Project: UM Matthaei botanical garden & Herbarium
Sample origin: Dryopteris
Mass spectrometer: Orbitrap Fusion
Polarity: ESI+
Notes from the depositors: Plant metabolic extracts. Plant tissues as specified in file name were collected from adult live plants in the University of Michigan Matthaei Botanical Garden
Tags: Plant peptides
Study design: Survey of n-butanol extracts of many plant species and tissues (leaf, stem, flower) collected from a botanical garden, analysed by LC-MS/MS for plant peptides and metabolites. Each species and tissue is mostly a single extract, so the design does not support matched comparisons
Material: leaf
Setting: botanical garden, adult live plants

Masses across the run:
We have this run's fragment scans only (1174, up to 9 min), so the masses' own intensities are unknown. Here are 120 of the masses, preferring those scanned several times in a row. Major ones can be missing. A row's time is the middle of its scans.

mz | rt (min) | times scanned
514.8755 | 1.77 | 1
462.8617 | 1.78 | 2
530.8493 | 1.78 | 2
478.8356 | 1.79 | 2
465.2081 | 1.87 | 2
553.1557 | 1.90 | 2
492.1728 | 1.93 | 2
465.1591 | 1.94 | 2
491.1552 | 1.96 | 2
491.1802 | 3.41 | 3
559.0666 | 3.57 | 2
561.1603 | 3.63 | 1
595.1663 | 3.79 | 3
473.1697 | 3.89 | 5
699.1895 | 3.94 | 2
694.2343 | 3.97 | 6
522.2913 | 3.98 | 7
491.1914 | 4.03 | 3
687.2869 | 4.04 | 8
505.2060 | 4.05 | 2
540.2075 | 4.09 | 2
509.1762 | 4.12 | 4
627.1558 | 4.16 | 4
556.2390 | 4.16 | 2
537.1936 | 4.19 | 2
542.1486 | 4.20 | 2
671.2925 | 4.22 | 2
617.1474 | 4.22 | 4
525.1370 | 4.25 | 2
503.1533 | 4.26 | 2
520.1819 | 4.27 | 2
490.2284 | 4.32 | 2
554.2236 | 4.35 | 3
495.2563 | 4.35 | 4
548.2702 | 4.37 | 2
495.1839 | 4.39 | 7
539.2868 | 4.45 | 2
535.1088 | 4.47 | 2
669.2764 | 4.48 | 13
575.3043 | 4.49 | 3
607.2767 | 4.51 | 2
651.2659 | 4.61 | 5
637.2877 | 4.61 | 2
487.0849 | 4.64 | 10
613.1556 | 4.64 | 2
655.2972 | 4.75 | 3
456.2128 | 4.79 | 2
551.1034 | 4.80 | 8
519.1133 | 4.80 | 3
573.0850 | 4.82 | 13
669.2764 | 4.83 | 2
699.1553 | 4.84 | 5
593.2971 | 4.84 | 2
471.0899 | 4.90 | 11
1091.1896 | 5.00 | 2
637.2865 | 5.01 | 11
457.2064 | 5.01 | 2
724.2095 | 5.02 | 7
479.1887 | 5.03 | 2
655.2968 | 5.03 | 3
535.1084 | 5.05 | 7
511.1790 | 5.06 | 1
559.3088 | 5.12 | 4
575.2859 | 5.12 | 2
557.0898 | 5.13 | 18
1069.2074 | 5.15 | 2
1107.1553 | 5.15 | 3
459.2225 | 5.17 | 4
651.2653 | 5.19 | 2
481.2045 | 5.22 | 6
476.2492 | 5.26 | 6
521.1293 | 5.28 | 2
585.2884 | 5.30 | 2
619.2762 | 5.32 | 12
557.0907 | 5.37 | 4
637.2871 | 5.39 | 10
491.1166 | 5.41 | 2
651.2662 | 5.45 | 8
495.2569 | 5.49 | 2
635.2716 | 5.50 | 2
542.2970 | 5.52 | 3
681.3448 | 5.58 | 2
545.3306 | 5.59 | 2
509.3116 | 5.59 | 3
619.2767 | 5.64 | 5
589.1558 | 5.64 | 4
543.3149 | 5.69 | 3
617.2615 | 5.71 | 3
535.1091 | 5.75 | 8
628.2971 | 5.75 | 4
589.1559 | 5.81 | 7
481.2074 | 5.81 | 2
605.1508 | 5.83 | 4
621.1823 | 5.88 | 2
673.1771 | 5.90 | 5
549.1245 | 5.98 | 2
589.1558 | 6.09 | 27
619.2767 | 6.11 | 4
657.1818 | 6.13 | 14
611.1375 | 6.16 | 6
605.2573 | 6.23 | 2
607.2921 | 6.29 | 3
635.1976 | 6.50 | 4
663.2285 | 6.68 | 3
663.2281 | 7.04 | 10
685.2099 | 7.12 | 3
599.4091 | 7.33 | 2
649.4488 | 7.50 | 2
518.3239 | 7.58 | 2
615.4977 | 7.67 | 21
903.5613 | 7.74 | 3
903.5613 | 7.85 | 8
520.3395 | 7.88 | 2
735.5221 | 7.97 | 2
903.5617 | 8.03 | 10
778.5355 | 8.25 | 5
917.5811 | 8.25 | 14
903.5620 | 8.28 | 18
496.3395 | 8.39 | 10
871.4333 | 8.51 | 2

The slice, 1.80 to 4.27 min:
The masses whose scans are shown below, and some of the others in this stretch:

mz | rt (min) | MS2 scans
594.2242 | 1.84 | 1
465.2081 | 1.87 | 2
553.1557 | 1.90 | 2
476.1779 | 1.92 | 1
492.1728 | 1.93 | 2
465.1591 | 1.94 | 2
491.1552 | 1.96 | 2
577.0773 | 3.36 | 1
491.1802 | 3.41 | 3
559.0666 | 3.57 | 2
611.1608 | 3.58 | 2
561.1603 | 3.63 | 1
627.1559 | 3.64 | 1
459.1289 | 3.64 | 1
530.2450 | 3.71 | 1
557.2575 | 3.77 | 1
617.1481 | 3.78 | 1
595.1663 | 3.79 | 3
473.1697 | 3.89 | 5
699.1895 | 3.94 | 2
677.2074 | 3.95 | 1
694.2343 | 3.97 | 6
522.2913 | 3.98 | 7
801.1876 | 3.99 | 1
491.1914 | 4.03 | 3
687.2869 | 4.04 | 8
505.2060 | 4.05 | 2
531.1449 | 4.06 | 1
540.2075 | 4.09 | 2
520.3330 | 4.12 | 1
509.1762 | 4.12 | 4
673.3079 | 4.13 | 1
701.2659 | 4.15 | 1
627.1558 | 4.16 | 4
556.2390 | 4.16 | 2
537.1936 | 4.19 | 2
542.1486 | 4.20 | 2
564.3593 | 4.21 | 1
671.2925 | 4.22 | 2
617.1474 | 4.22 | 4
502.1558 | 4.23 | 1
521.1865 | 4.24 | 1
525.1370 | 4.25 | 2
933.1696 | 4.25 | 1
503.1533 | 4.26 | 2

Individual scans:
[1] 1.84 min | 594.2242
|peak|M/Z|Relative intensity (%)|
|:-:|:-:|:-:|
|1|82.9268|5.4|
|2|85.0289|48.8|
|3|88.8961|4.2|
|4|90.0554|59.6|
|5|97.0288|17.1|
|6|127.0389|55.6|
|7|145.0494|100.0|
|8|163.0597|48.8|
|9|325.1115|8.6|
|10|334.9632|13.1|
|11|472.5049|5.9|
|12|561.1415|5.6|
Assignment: Ion formula C21H40NO18+; adduct and structure open. Estimated probability 0.93. Likely class: Organooxygen compounds.
Annotated peaks: m/z 85.0289 C4H5O2+; m/z 97.0288 C5H5O2+; m/z 127.0389 C6H7O3+; m/z 145.0494 C6H9O4+; m/z 163.0597 C6H11O5+; m/z 325.1115 C12H21O10+

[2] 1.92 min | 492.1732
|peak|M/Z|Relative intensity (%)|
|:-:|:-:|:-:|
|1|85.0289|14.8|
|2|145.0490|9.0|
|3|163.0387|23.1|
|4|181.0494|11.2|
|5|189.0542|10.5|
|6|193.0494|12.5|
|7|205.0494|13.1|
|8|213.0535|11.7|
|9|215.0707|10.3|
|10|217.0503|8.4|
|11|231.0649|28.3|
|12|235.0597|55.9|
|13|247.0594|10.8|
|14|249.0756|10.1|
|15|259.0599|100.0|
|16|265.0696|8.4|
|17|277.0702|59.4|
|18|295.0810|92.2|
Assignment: Ion C20H30NO13+, likely [M+NH4]+ of C20H26O13; structure open. Estimated probability 0.98.
Annotated peaks: m/z 85.0289 C4H5O2+; m/z 145.0490 C6H9O4+; m/z 163.0387 C9H7O3+; m/z 181.0494 C9H9O4+; m/z 189.0542 C11H9O3+; m/z 193.0494 C10H9O4+; m/z 205.0494 C11H9O4+; m/z 215.0707 C13H11O3+; m/z 217.0503 C12H9O4+; m/z 231.0649 C13H11O4+; m/z 235.0597 C12H11O5+; m/z 247.0594 C13H11O5+; m/z 249.0756 C13H13O5+; m/z 259.0599 C14H11O5+; m/z 265.0696 C13H13O6+; m/z 295.0810 C14H15O7+

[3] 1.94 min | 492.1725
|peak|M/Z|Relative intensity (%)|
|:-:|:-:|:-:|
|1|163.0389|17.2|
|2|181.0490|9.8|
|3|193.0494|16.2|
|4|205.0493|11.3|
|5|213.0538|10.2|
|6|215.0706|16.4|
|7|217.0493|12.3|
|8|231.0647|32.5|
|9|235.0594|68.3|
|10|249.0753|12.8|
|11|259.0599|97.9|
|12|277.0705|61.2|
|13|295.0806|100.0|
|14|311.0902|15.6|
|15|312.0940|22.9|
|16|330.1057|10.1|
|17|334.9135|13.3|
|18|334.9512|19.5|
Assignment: Ion formula C20H30NO13+; adduct and structure open. Estimated probability 1.00.
Annotated peaks: m/z 163.0389 C9H7O3+; m/z 181.0490 C9H9O4+; m/z 193.0494 C10H9O4+; m/z 205.0493 C11H9O4+; m/z 213.0538 C13H9O3+; m/z 215.0706 C13H11O3+; m/z 217.0493 C12H9O4+; m/z 231.0647 C13H11O4+; m/z 235.0594 C12H11O5+; m/z 249.0753 C13H13O5+; m/z 259.0599 C14H11O5+; m/z 295.0806 C14H15O7+; m/z 311.0902 C18H15O5+; m/z 312.0940 C10H18NO10+

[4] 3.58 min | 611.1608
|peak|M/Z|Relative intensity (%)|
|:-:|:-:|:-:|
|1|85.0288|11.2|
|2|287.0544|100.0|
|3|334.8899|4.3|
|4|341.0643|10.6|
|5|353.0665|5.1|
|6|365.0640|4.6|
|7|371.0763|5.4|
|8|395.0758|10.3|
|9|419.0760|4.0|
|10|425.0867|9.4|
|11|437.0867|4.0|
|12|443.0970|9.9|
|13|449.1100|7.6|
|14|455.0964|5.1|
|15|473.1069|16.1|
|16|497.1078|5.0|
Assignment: Ion formula C27H31O16+; adduct and structure open. Estimated probability 0.99.
Annotated peaks: m/z 85.0288 C4H5O2+; m/z 287.0544 C15H11O6+; m/z 341.0643 C18H13O7+; m/z 353.0665 C19H13O7+; m/z 371.0763 C19H15O8+; m/z 443.0970 C22H19O10+; m/z 449.1100 C21H21O11+; m/z 473.1069 C23H21O11+; m/z 497.1078 C25H21O11+

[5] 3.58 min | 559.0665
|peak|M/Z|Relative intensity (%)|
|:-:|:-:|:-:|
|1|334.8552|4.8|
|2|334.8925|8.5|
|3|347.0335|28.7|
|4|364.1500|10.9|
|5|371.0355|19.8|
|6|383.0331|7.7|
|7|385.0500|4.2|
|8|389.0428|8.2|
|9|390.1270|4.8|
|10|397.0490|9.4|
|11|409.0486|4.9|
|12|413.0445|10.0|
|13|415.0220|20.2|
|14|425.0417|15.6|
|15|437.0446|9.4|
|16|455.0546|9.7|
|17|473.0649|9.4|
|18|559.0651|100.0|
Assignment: Mass differences fit C3H2O3 to 473.0649, C6H8O6 to 383.0331.

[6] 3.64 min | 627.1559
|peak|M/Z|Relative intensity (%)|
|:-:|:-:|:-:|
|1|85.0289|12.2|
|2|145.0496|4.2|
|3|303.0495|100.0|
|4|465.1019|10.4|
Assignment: Ion C27H31O17+, likely [M+H]+ of C27H30O17; structure open. Estimated probability 0.95. Likely class: Flavonoids.
Chance of each structure for C27H30O17 [M+H]+: q-Gal-glu, O=c1c(OC2OC(CO)C(O)C(O)C2O)c(-c2ccc(O)c(O)c2)oc2cc(OC3OC(CO)C(O)C(O)C3O)cc(O)c12 0.24; Quercetin 3-gentiobioside, O=c1c(OC2OC(COC3OC(CO)C(O)C(O)C3O)C(O)C(O)C2O)c(-c2ccc(O)c(O)c2)oc2cc(O)cc(O)c12 0.07; Quercetin 3-O-sophoroside, O=c1c(OC2OC(CO)C(O)C(O)C2OC2OC(CO)C(O)C(O)C2O)c(-c2ccc(O)c(O)c2)oc2cc(O)cc(O)c12 0.07; Quercetin-3,4'-O-di-beta-glucoside, O=c1c(OC2OC(CO)C(O)C(O)C2O)c(-c2ccc(OC3OC(CO)C(O)C(O)C3O)c(O)c2)oc2cc(O)cc(O)c12 0.04; Quercetin 3-beta-laminaribioside, O=c1c(OC2OC(CO)C(O)C(OC3OC(CO)C(O)C(O)C3O)C2O)c(-c2ccc(O)c(O)c2)oc2cc(O)cc(O)c12 0.04; other 0.54
Annotated peaks: m/z 85.0289 C4H5O2+; m/z 145.0496 C6H9O4+; m/z 303.0495 C15H11O7+; m/z 465.1019 C21H21O12+

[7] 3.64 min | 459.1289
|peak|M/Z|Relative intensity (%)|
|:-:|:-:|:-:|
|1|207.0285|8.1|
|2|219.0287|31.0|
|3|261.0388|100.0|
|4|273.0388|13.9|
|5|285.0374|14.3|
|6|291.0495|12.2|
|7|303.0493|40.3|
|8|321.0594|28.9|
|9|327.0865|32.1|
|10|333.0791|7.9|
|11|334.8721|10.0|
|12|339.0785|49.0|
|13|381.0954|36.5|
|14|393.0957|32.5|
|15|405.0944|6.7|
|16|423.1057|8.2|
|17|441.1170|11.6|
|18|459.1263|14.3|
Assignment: Ion formula C23H23O10+; adduct and structure open. Estimated probability 0.99.
Annotated peaks: m/z 207.0285 C10H7O5+; m/z 219.0287 C11H7O5+; m/z 261.0388 C13H9O6+; m/z 273.0388 C14H9O6+; m/z 291.0495 C14H11O7+; m/z 303.0493 C15H11O7+; m/z 321.0594 C15H13O8+; m/z 327.0865 C18H15O6+; m/z 381.0954 C21H17O7+; m/z 393.0957 C22H17O7+; m/z 423.1057 C23H19O8+; m/z 441.1170 C23H21O9+; m/z 459.1263 precursor

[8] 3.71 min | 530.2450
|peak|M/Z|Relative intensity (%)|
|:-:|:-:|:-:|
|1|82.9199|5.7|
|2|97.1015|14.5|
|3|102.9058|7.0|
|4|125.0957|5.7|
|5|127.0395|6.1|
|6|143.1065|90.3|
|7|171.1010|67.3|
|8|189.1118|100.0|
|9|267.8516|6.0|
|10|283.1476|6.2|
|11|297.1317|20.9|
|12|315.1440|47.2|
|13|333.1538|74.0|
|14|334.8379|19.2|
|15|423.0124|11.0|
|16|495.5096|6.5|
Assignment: Ion formula probably C21H40NO14+. Estimated probability 0.79.
Annotated peaks: m/z 97.1015 C7H13+; m/z 125.0957 C8H13O+; m/z 127.0395 C6H7O3+; m/z 143.1065 C8H15O2+; m/z 171.1010 C9H15O3+; m/z 189.1118 C9H17O4+; m/z 333.1538 C15H25O8+

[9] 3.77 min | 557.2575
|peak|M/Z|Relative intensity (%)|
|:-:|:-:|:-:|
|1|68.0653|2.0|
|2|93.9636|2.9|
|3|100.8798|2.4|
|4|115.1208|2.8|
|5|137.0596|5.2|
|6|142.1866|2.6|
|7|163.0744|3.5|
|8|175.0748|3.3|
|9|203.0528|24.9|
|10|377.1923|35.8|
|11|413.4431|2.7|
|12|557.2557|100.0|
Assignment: Ion C25H42NaO12+, likely [M+Na]+ of C25H42O12; structure open. Estimated probability 0.95.
Chance of each structure for C25H42O12 [M+Na]+: CC1=C(C=CC(C)OC2OC(CO)C(O)C(O)C2O)C(C)(C)CC(OC2OC(CO)C(O)C(O)C2O)C1 0.36; other 0.64
Annotated peaks: m/z 137.0596 C8H9O2+; m/z 175.0748 C11H11O2+; m/z 203.0528 C6H12NaO6+; m/z 377.1923 C19H30NaO6+; m/z 557.2557 precursor

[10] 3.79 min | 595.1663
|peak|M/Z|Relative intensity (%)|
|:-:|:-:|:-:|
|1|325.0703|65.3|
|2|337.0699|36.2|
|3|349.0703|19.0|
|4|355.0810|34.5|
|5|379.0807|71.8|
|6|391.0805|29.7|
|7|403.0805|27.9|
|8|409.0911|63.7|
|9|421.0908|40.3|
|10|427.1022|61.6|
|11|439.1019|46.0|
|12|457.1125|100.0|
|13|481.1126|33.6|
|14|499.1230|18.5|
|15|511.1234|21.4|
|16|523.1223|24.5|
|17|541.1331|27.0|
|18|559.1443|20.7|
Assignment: C27H30O15, seen as [M+H]+. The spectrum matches Vicenin 2, O=c1cc(-c2ccc(O)cc2)oc2c(C3OC(CO)C(O)C(O)C3O)c(O)c(C3OC(CO)C(O)C(O)C3O)c(O)c12 (MSI level 2). (Phenylpropanoids and polyketides / Flavonoids).
Annotated peaks: m/z 325.0703 C18H13O6+; m/z 337.0699 C19H13O6+; m/z 355.0810 C19H15O7+; m/z 427.1022 C22H19O9+; m/z 457.1125 C23H21O10+; m/z 481.1126 C25H21O10+; m/z 499.1230 C25H23O11+; m/z 511.1234 C26H23O11+; m/z 523.1223 C27H23O11+; m/z 541.1331 C27H25O12+; m/z 559.1443 C27H27O13+

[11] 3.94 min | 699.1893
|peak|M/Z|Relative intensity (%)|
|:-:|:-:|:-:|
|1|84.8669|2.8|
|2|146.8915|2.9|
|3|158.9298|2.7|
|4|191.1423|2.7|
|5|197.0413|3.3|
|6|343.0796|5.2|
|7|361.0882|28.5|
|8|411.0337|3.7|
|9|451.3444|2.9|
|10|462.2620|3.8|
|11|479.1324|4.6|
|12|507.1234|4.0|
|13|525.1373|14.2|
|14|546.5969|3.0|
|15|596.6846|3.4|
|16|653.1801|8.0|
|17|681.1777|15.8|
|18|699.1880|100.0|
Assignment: Ion formula C32H36NaO16+; adduct and structure open. Estimated probability 0.98. Likely class: Organooxygen compounds.
Annotated peaks: m/z 191.1423 C13H19O+; m/z 197.0413 C7H10NaO5+; m/z 343.0796 C16H16NaO7+; m/z 361.0882 C16H18NaO8+; m/z 681.1777 C32H34NaO15+; m/z 699.1880 precursor

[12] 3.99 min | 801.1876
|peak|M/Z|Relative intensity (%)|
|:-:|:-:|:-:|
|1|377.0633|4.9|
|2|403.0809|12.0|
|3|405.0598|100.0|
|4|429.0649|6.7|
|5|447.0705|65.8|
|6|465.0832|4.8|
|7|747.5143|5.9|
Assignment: Ion formula probably C37H37O20+. Estimated probability 0.68.
Annotated peaks: m/z 403.0809 C23H15O7+; m/z 405.0598 C22H13O8+; m/z 429.0649 C17H17O13+; m/z 447.0705 C24H15O9+; m/z 465.0832 C24H17O10+

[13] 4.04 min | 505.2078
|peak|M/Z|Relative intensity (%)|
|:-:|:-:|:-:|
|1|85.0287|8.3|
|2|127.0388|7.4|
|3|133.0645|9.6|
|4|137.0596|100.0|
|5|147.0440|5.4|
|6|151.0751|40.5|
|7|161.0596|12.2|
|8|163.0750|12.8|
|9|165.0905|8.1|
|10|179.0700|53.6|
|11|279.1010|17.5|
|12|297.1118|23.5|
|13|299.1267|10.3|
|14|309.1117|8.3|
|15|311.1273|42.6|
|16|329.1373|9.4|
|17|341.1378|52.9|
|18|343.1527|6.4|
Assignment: Ion formula C26H33O10+; adduct and structure open. Estimated probability 0.98.
Annotated peaks: m/z 85.0287 C4H5O2+; m/z 127.0388 C6H7O3+; m/z 133.0645 C9H9O+; m/z 137.0596 C8H9O2+; m/z 147.0440 C9H7O2+; m/z 151.0751 C9H11O2+; m/z 161.0596 C10H9O2+; m/z 163.0750 C10H11O2+; m/z 165.0905 C10H13O2+; m/z 179.0700 C10H11O3+; m/z 279.1010 C18H15O3+; m/z 297.1118 C18H17O4+; m/z 299.1267 C18H19O4+; m/z 309.1117 C19H17O4+; m/z 311.1273 C19H19O4+; m/z 329.1373 C19H21O5+; m/z 341.1378 C20H21O5+; m/z 343.1527 C20H23O5+

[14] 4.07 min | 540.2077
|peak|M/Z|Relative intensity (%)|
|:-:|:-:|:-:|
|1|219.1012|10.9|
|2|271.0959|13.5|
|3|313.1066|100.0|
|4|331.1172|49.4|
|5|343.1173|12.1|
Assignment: Ion C25H34NO12+, likely [M+NH4]+ of C25H30O12; structure open. Estimated probability 0.99.
Annotated peaks: m/z 219.1012 C13H15O3+; m/z 271.0959 C16H15O4+; m/z 313.1066 C18H17O5+; m/z 331.1172 C18H19O6+; m/z 343.1173 C19H19O6+

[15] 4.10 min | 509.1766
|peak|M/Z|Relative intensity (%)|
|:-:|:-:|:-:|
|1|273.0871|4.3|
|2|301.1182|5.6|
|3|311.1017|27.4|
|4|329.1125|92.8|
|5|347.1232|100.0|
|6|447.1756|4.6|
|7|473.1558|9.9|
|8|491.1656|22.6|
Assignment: Ion formula probably C23H29N2O11+. Estimated probability 0.65.
Annotated peaks: m/z 273.0871 C14H13N2O4+; m/z 301.1182 C16H17N2O4+; m/z 311.1017 C17H15N2O4+; m/z 329.1125 C17H17N2O5+; m/z 347.1232 C17H19N2O6+; m/z 447.1756 C22H27N2O8+; m/z 473.1558 C23H25N2O9+; m/z 491.1656 C23H27N2O10+

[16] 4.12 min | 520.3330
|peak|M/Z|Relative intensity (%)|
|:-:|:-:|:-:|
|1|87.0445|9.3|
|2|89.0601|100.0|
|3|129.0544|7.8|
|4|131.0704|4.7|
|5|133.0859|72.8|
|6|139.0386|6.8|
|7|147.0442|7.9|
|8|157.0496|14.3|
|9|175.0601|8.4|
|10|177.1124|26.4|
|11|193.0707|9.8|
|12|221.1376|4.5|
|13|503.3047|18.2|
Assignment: Formula C22H46O12, ion [M+NH4]+. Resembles undecaethylene glycol (OCCOCCOCCOCCOCCOCCOCCOCCOCCOCCOCCO) but not peak for peak; possibly an isomer. (Organic oxygen compounds / Organooxygen compounds).
Annotated peaks: m/z 87.0445 C4H7O2+; m/z 89.0601 C4H9O2+; m/z 131.0704 C6H11O3+; m/z 133.0859 C6H13O3+; m/z 177.1124 C8H17O4+; m/z 221.1376 C10H21O5+; m/z 503.3047 C22H47O12+

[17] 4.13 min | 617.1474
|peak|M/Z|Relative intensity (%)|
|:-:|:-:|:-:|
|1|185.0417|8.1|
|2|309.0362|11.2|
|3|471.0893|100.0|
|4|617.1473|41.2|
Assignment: [M+Na]+ of C27H30O15: Kaempferol-3-O-glucoside-7-O-rhamnoside, CC1OC(Oc2cc(O)c3c(=O)c(OC4OC(CO)C(O)C(O)C4O)c(-c4ccc(O)cc4)oc3c2)C(O)C(O)C1O, or an isomer much like it. Estimated probability 0.95. Likely class: Flavonoids.
Chance of each structure for C27H30O15 [M+Na]+: Kaempferol-3-O-glucoside-7-O-rhamnoside, CC1OC(Oc2cc(O)c3c(=O)c(OC4OC(CO)C(O)C(O)C4O)c(-c4ccc(O)cc4)oc3c2)C(O)C(O)C1O 0.31; kaempferol 3-O-rhamnoside-7-O-glucoside, CC1OC(Oc2c(-c3ccc(O)cc3)oc3cc(OC4OC(CO)C(O)C(O)C4O)cc(O)c3c2=O)C(O)C(O)C1O 0.11; CC1OC(Oc2cc(O)cc3oc(-c4ccc(O)cc4)c(OC4OC(CO)C(O)C(O)C4O)c(=O)c23)C(O)C(O)C1O 0.03; other 0.55
Annotated peaks: m/z 185.0417 C6H10NaO5+; m/z 309.0362 C15H10NaO6+; m/z 471.0893 C21H20NaO11+; m/z 617.1473 precursor

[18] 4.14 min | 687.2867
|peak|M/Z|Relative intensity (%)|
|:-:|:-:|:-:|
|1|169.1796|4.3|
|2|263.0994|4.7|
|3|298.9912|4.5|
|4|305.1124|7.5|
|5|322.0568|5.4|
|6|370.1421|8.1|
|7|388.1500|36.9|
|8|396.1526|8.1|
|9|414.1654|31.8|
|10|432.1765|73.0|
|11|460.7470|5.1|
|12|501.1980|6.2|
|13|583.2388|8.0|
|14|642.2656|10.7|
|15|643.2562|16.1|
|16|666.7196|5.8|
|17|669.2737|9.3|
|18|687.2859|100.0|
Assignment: Ion formula probably C32H47O16+. This ion alone may not settle the call. Estimated probability 0.79.
Annotated peaks: m/z 370.1421 C21H22O6+•; m/z 388.1500 C21H24O7+•; m/z 414.1654 C23H26O7+•; m/z 432.1765 C23H28O8+•; m/z 501.1980 C23H33O12+; m/z 583.2388 C28H39O13+; m/z 669.2737 C32H45O15+; m/z 687.2859 precursor

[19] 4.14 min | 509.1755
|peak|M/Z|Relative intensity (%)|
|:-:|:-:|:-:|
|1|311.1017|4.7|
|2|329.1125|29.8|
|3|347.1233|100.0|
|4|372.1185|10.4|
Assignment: Ion formula probably C21H30N2NaO11+. This ion alone may not settle the call. Estimated probability 0.63.
Annotated peaks: m/z 311.1017 C15H16N2NaO4+; m/z 329.1125 C15H18N2NaO5+

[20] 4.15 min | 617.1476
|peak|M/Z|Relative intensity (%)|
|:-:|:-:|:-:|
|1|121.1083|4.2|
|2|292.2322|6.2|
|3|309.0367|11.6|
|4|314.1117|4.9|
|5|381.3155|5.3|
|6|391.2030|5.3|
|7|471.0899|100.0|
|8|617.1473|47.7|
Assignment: Ion C27H30NaO15+, likely [M+Na]+ of C27H30O15; structure open. Estimated probability 0.74.
Chance of each structure for C27H30O15 [M+Na]+: kaempferol 3-O-rhamnoside-7-O-glucoside, CC1OC(Oc2c(-c3ccc(O)cc3)oc3cc(OC4OC(CO)C(O)C(O)C4O)cc(O)c3c2=O)C(O)C(O)C1O 0.42; CC1OC(Oc2cc(O)cc3oc(-c4ccc(O)cc4)c(OC4OC(CO)C(O)C(O)C4O)c(=O)c23)C(O)C(O)C1O 0.07; CC1OC(Oc2cc(O)c3c(=O)c(O)c(-c4ccc(OC5OC(CO)C(O)C(O)C5O)cc4)oc3c2)C(O)C(O)C1O 0.06; CC1OC(Oc2cc(O)c3c(=O)c(OC4OC(C(O)CO)C(O)C4O)c(-c4ccc(O)cc4)oc3c2)C(O)C(O)C1O 0.06; CC1OC(OCC2OC(Oc3c(-c4ccc(O)c(O)c4)oc4cccc(O)c4c3=O)C(O)C(O)C2O)C(O)C(O)C1O 0.05; other 0.34
Annotated peaks: m/z 309.0367 C15H10NaO6+; m/z 471.0899 C21H20NaO11+; m/z 617.1473 precursor

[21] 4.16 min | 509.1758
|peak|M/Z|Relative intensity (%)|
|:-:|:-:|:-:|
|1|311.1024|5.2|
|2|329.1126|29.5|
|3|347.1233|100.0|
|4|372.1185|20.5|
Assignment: Mass differences fit C6H10O5 to 347.1233, C6H12O6 to 329.1126. Tentative formulas, best first: C23H29N2O11+ 0.55. If right, neutral C23H28N2O11, [M+H]+. Assuming C23H29N2O11+: fragments: 347.1233 C17H19N2O6+, 329.1126 C17H17N2O5+, 311.1024 C17H15N2O4+.

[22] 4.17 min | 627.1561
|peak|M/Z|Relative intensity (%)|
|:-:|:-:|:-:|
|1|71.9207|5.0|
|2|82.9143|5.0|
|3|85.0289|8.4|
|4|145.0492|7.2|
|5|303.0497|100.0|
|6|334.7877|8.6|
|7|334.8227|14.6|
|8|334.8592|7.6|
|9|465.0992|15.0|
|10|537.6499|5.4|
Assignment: Ion C27H31O17+, likely [M+H]+ of C27H30O17; structure open. Estimated probability 0.80. Likely class: Flavonoids. This scan alone may not settle the call.
Annotated peaks: m/z 85.0289 C4H5O2+; m/z 145.0492 C6H9O4+; m/z 303.0497 C15H11O7+

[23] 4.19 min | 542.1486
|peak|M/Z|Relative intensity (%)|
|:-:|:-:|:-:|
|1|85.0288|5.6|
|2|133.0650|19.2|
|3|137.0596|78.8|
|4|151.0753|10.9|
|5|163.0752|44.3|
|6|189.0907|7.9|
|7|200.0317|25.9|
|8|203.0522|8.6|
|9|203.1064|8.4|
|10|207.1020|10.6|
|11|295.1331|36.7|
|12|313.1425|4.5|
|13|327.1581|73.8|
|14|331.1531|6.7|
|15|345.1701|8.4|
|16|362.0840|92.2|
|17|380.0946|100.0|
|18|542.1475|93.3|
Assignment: Ion C21H29NNaO14+, likely [M+Na]+ of C21H29NO14; structure open. Estimated probability 0.78.
Annotated peaks: m/z 85.0288 C4H5O2+; m/z 133.0650 C9H9O+; m/z 137.0596 C8H9O2+; m/z 151.0753 C9H11O2+; m/z 163.0752 C10H11O2+; m/z 189.0907 C12H13O2+; m/z 200.0317 C9H7NNaO3+; m/z 203.0522 C6H12NaO6+; m/z 203.1064 C13H15O2+; m/z 207.1020 C12H15O3+; m/z 295.1331 C19H19O3+; m/z 362.0840 C15H17NNaO8+; m/z 380.0946 C15H19NNaO9+; m/z 542.1475 precursor

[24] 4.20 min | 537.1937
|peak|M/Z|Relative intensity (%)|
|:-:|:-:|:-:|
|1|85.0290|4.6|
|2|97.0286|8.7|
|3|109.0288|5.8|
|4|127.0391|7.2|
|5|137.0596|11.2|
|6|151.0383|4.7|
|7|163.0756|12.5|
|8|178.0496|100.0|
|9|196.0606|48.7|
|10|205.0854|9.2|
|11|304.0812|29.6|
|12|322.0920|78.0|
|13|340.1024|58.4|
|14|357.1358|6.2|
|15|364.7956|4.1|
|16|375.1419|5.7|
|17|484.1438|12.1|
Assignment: Comes out with scan 23, and together they fit one molecule, C21H29NO14, as [M+Na]+ there and [M+NH4]+ here. So this ion is probably C21H33N2O14+.
Annotated peaks: m/z 85.0290 C4H5O2+; m/z 97.0286 C5H5O2+; m/z 109.0288 C6H5O2+; m/z 127.0391 C6H7O3+; m/z 137.0596 C8H9O2+; m/z 151.0383 C8H7O3+; m/z 163.0756 C10H11O2+; m/z 178.0496 C9H8NO3+; m/z 196.0606 C9H10NO4+; m/z 205.0854 C12H13O3+; m/z 340.1024 C15H18NO8+; m/z 375.1419 C15H23N2O9+; m/z 484.1438 C21H26NO12+

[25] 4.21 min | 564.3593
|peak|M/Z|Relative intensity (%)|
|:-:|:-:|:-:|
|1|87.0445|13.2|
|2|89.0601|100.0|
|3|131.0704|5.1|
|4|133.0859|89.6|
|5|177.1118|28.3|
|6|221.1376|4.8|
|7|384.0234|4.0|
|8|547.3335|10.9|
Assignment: dodecaethylene glycol, C24H50O13, [M+NH4]+, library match (level 2). SMILES C(COCCOCCOCCOCCOCCOCCOCCOCCOCCO)OCCOCCO. Compound class: Organooxygen compounds.
Annotated peaks: m/z 87.0445 C4H7O2+; m/z 89.0601 C4H9O2+ from *CCOCCO; m/z 131.0704 C6H11O3+; m/z 133.0859 C6H13O3+ from *CCOCCOCCO; m/z 177.1118 C8H17O4+ from *CCOCCOCCOCCO; m/z 221.1376 C10H21O5+ from *CCOCCOCCOCCOCCO; m/z 547.3335 C24H51O13+

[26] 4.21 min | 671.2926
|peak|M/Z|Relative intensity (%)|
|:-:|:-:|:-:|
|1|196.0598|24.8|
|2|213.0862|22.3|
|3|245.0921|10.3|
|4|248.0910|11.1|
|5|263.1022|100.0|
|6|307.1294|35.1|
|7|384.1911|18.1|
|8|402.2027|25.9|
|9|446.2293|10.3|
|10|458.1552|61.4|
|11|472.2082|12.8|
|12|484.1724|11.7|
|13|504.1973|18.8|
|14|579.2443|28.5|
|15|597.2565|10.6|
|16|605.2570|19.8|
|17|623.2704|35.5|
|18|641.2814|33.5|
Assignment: Ion formula probably C32H47O15+. This scan alone may not settle the call. Some main peaks are unassigned, so the spectrum may be mixed.

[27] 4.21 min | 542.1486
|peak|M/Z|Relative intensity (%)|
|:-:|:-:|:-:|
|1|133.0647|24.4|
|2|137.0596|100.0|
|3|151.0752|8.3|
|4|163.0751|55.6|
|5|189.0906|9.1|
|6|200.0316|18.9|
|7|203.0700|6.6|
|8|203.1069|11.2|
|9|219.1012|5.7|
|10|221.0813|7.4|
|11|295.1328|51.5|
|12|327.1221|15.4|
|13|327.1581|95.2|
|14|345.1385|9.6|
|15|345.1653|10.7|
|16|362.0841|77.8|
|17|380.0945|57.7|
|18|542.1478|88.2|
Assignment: Ion C21H29NNaO14+, likely [M+Na]+ of C21H29NO14; structure open. Estimated probability 0.78.
Annotated peaks: m/z 133.0647 C9H9O+; m/z 137.0596 C8H9O2+; m/z 151.0752 C9H11O2+; m/z 163.0751 C10H11O2+; m/z 189.0906 C12H13O2+; m/z 200.0316 C9H7NNaO3+; m/z 203.0700 C12H11O3+; m/z 203.1069 C13H15O2+; m/z 219.1012 C13H15O3+; m/z 221.0813 C12H13O4+; m/z 295.1328 C19H19O3+; m/z 345.1385 C12H25O11+; m/z 362.0841 C15H17NNaO8+; m/z 380.0945 C15H19NNaO9+; m/z 542.1478 precursor

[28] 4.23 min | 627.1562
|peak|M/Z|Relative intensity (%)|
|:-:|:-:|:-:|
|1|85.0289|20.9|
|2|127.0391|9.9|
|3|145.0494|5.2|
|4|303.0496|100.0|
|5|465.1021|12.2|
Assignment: Ion C27H31O17+, likely [M+H]+ of C27H30O17; structure open. Estimated probability 0.96. Likely class: Flavonoids.
Chance of each structure for C27H30O17 [M+H]+: q-Gal-glu, O=c1c(OC2OC(CO)C(O)C(O)C2O)c(-c2ccc(O)c(O)c2)oc2cc(OC3OC(CO)C(O)C(O)C3O)cc(O)c12 0.24; Quercetin 3-gentiobioside, O=c1c(OC2OC(COC3OC(CO)C(O)C(O)C3O)C(O)C(O)C2O)c(-c2ccc(O)c(O)c2)oc2cc(O)cc(O)c12 0.07; Quercetin 3-O-sophoroside, O=c1c(OC2OC(CO)C(O)C(O)C2OC2OC(CO)C(O)C(O)C2O)c(-c2ccc(O)c(O)c2)oc2cc(O)cc(O)c12 0.07; Quercetin-3,4'-O-di-beta-glucoside, O=c1c(OC2OC(CO)C(O)C(O)C2O)c(-c2ccc(OC3OC(CO)C(O)C(O)C3O)c(O)c2)oc2cc(O)cc(O)c12 0.04; Quercetin 3-beta-laminaribioside, O=c1c(OC2OC(CO)C(O)C(OC3OC(CO)C(O)C(O)C3O)C2O)c(-c2ccc(O)c(O)c2)oc2cc(O)cc(O)c12 0.04; other 0.54
Annotated peaks: m/z 85.0289 C4H5O2+; m/z 127.0391 C6H7O3+; m/z 145.0494 C6H9O4+; m/z 303.0496 C15H11O7+; m/z 465.1021 C21H21O12+

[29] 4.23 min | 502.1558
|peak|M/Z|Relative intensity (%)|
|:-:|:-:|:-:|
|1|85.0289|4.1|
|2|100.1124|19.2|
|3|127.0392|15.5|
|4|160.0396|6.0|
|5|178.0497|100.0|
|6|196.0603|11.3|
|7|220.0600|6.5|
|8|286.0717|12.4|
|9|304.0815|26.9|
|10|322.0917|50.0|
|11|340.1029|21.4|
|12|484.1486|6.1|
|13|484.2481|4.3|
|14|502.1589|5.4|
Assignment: Ion formula C21H28NO13+; adduct and structure open. Estimated probability 0.96.
Annotated peaks: m/z 85.0289 C4H5O2+; m/z 100.1124 C6H14N+; m/z 127.0392 C6H7O3+; m/z 160.0396 C9H6NO2+; m/z 178.0497 C9H8NO3+; m/z 196.0603 C9H10NO4+; m/z 220.0600 C11H10NO4+; m/z 304.0815 C15H14NO6+; m/z 322.0917 C15H16NO7+; m/z 340.1029 C15H18NO8+; m/z 502.1589 precursor

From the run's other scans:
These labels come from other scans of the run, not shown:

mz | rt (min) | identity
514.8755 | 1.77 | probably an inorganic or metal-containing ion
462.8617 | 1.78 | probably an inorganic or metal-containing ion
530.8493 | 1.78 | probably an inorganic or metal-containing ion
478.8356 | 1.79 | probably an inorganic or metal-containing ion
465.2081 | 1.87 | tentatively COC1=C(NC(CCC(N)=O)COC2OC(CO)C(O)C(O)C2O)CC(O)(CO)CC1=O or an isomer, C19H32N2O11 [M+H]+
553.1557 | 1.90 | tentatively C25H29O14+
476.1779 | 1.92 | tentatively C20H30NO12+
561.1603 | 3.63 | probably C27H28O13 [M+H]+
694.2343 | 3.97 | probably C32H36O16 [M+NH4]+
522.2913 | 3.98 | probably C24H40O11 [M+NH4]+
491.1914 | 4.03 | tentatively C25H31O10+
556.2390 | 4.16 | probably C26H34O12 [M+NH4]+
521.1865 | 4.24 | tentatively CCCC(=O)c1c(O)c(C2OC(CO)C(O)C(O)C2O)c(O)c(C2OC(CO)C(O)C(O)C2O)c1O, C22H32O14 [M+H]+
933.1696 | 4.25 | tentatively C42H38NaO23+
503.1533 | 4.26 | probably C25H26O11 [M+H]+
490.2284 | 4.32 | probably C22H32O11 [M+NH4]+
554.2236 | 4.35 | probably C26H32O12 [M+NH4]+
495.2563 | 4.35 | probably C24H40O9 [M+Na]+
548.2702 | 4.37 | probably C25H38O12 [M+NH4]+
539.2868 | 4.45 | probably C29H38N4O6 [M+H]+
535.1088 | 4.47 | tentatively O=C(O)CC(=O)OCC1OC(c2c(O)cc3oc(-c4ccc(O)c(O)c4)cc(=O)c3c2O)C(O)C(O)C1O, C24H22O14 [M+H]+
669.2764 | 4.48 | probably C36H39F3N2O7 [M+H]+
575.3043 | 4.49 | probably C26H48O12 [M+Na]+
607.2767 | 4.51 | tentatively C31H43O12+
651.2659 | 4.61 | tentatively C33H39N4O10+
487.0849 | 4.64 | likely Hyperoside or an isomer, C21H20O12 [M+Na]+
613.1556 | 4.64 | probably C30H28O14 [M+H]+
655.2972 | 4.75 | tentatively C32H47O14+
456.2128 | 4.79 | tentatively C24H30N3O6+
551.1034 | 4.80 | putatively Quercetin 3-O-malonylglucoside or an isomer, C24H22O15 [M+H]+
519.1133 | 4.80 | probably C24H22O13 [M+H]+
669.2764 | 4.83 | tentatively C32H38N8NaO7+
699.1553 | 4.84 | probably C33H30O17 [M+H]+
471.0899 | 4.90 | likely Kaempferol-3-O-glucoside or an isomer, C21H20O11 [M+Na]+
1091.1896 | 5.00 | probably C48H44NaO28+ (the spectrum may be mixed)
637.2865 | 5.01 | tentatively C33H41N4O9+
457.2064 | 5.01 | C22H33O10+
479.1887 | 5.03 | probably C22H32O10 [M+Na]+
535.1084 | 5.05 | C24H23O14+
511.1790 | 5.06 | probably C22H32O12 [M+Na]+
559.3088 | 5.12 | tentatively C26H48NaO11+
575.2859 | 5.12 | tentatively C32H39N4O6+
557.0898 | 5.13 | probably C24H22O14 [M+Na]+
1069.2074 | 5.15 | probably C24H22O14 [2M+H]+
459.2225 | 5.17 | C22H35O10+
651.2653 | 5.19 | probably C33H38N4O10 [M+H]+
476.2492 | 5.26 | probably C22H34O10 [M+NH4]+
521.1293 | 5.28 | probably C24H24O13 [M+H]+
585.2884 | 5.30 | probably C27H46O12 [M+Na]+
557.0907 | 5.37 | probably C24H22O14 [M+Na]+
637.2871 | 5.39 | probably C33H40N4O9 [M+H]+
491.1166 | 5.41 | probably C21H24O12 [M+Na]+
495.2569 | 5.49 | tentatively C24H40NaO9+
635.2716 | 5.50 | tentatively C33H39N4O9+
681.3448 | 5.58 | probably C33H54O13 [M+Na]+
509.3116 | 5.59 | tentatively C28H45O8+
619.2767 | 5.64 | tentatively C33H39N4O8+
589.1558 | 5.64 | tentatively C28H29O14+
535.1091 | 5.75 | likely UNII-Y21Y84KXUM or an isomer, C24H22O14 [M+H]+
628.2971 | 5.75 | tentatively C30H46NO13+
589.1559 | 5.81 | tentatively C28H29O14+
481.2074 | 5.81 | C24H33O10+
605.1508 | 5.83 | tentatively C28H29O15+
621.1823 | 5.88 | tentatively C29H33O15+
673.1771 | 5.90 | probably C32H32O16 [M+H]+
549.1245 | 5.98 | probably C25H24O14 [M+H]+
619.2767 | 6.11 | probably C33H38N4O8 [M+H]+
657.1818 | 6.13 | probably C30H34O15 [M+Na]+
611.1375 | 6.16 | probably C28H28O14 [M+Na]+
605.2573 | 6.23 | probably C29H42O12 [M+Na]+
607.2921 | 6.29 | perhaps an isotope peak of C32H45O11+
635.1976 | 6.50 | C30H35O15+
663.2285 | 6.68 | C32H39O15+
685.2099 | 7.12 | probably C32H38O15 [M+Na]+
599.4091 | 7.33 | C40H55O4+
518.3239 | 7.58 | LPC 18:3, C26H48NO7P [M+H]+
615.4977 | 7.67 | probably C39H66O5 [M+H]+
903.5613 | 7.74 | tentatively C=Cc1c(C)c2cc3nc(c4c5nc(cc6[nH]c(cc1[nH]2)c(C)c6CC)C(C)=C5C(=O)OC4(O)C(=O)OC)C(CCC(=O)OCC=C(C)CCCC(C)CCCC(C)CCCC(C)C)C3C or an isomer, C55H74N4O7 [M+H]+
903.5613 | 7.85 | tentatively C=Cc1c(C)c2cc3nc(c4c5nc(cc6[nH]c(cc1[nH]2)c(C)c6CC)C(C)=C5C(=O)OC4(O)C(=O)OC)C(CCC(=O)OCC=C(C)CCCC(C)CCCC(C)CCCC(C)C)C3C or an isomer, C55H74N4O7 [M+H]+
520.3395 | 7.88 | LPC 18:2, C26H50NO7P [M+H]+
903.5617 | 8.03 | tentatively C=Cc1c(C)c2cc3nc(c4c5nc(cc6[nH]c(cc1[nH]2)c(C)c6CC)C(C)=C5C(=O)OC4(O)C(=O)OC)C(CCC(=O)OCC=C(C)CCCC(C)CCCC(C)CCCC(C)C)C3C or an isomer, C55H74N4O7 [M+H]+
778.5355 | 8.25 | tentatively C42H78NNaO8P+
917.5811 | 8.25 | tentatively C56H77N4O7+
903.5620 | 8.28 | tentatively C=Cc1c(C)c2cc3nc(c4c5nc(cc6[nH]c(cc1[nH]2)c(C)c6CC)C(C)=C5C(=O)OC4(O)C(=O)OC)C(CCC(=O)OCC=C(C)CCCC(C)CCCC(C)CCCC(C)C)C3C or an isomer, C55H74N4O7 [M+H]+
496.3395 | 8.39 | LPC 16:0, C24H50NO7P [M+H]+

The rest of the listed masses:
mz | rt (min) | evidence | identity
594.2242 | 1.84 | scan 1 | C21H40NO18+
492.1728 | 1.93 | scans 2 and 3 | probably C20H26O13 [M+NH4]+
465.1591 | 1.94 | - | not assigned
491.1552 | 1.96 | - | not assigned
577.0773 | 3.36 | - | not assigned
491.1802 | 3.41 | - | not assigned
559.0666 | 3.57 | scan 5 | not assigned
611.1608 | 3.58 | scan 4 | C27H31O16+
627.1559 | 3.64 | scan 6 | probably C27H30O17 [M+H]+
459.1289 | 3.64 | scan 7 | C23H23O10+
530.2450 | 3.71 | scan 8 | tentatively C21H40NO14+
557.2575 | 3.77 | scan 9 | probably C25H42O12 [M+Na]+
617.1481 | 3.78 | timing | probably [M+Na]+ of the molecule that gives 595.1663 (putatively Vicenin 2)
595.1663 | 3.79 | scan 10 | putatively Vicenin 2, C27H30O15 [M+H]+
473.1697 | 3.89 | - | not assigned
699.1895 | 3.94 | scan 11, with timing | probably [M+Na]+ of the molecule that gives 694.2343 (C32H36O16)
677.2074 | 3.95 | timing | probably [M+H]+ of the molecule that gives 694.2343 (C32H36O16)
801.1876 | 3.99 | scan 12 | tentatively C37H37O20+
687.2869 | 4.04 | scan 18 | tentatively C32H47O16+
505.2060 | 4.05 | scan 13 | C26H33O10+
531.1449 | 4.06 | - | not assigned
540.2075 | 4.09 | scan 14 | probably C25H30O12 [M+NH4]+
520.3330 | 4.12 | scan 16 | tentatively undecaethylene glycol or an isomer, C22H46O12 [M+NH4]+, usually a lab contaminant
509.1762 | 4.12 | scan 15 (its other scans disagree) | tentatively C23H29N2O11+
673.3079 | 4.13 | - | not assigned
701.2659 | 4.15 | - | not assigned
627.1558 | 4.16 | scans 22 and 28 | probably C27H30O17 [M+H]+
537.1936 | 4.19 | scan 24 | probably C21H29NO14 [M+NH4]+
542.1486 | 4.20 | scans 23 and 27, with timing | probably [M+Na]+ of the molecule that gives 537.1936 (C21H29NO14)
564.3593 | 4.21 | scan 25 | putatively dodecaethylene glycol, C24H50O13 [M+NH4]+, usually a lab contaminant
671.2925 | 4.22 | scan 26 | tentatively C32H47O15+ (the spectrum may be mixed)
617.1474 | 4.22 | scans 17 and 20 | Kaempferol-3-O-glucoside-7-O-rhamnoside or an isomer, C27H30O15 [M+Na]+
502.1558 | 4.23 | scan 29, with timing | probably [M+H-H2O]+ of the molecule that gives 537.1936 (C21H29NO14)
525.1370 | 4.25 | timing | probably [M+Na]+ of the molecule that gives 503.1533 (C25H26O11)
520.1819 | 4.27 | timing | probably [M+NH4]+ of the molecule that gives 503.1533 (C25H26O11)
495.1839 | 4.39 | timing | probably [M+Na]+ of the molecule that gives 490.2284 (C22H32O11)
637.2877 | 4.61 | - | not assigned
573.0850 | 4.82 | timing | probably [M+Na]+ of the molecule that gives 551.1034 (putatively Quercetin 3-O-malonylglucoside or an isomer)
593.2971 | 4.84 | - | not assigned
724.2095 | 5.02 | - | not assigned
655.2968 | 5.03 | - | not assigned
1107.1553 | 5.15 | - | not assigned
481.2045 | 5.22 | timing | probably [M+Na]+ of the molecule that gives 476.2492 (C22H34O10)
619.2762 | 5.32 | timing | probably [M+H-H2O]+ of the molecule that gives 637.2871 (C33H40N4O9)
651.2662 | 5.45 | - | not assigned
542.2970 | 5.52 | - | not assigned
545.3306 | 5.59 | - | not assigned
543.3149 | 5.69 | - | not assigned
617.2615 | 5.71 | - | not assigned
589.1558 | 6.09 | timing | probably [M+H]+ of the molecule that gives 611.1375 (C28H28O14)
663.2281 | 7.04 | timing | probably [M+H]+ of the molecule that gives 685.2099 (C32H38O15)
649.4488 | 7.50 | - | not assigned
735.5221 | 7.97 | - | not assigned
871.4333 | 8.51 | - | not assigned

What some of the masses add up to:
- At 3.79 min, 2 masses probably come from one molecule, putatively Vicenin 2 (C27H30O15): 595.1663 [M+H]+ and 617.1481 [M+Na]+.
- At 3.97 min, 3 masses probably come from one molecule, C32H36O16: 694.2343 [M+NH4]+, 677.2074 [M+H]+ and 699.1895 [M+Na]+.
- At 4.19 min, 3 masses probably come from one molecule, C21H29NO14: 537.1936 [M+NH4]+, 542.1486 [M+Na]+ and 502.1558 [M+H-H2O]+.
- At 4.26 min, 3 masses probably come from one molecule, C25H26O11: 503.1533 [M+H]+, 525.1370 [M+Na]+ and 520.1819 [M+NH4]+.
- At 4.32 min, 2 masses probably come from one molecule, C22H32O11: 490.2284 [M+NH4]+ and 495.1839 [M+Na]+.
- At 4.80 min, 2 masses probably come from one molecule, putatively Quercetin 3-O-malonylglucoside or an isomer (C24H22O15): 551.1034 [M+H]+ and 573.0850 [M+Na]+.
- At 5.26 min, 2 masses probably come from one molecule, C22H34O10: 476.2492 [M+NH4]+ and 481.2045 [M+Na]+.
- At 5.39 min, 2 masses probably come from one molecule, C33H40N4O9: 637.2871 [M+H]+ and 619.2762 [M+H-H2O]+.
- At 6.16 min, 2 masses probably come from one molecule, C28H28O14: 611.1375 [M+Na]+ and 589.1558 [M+H]+.
- At 7.12 min, 2 masses probably come from one molecule, C32H38O15: 685.2099 [M+Na]+ and 663.2281 [M+H]+.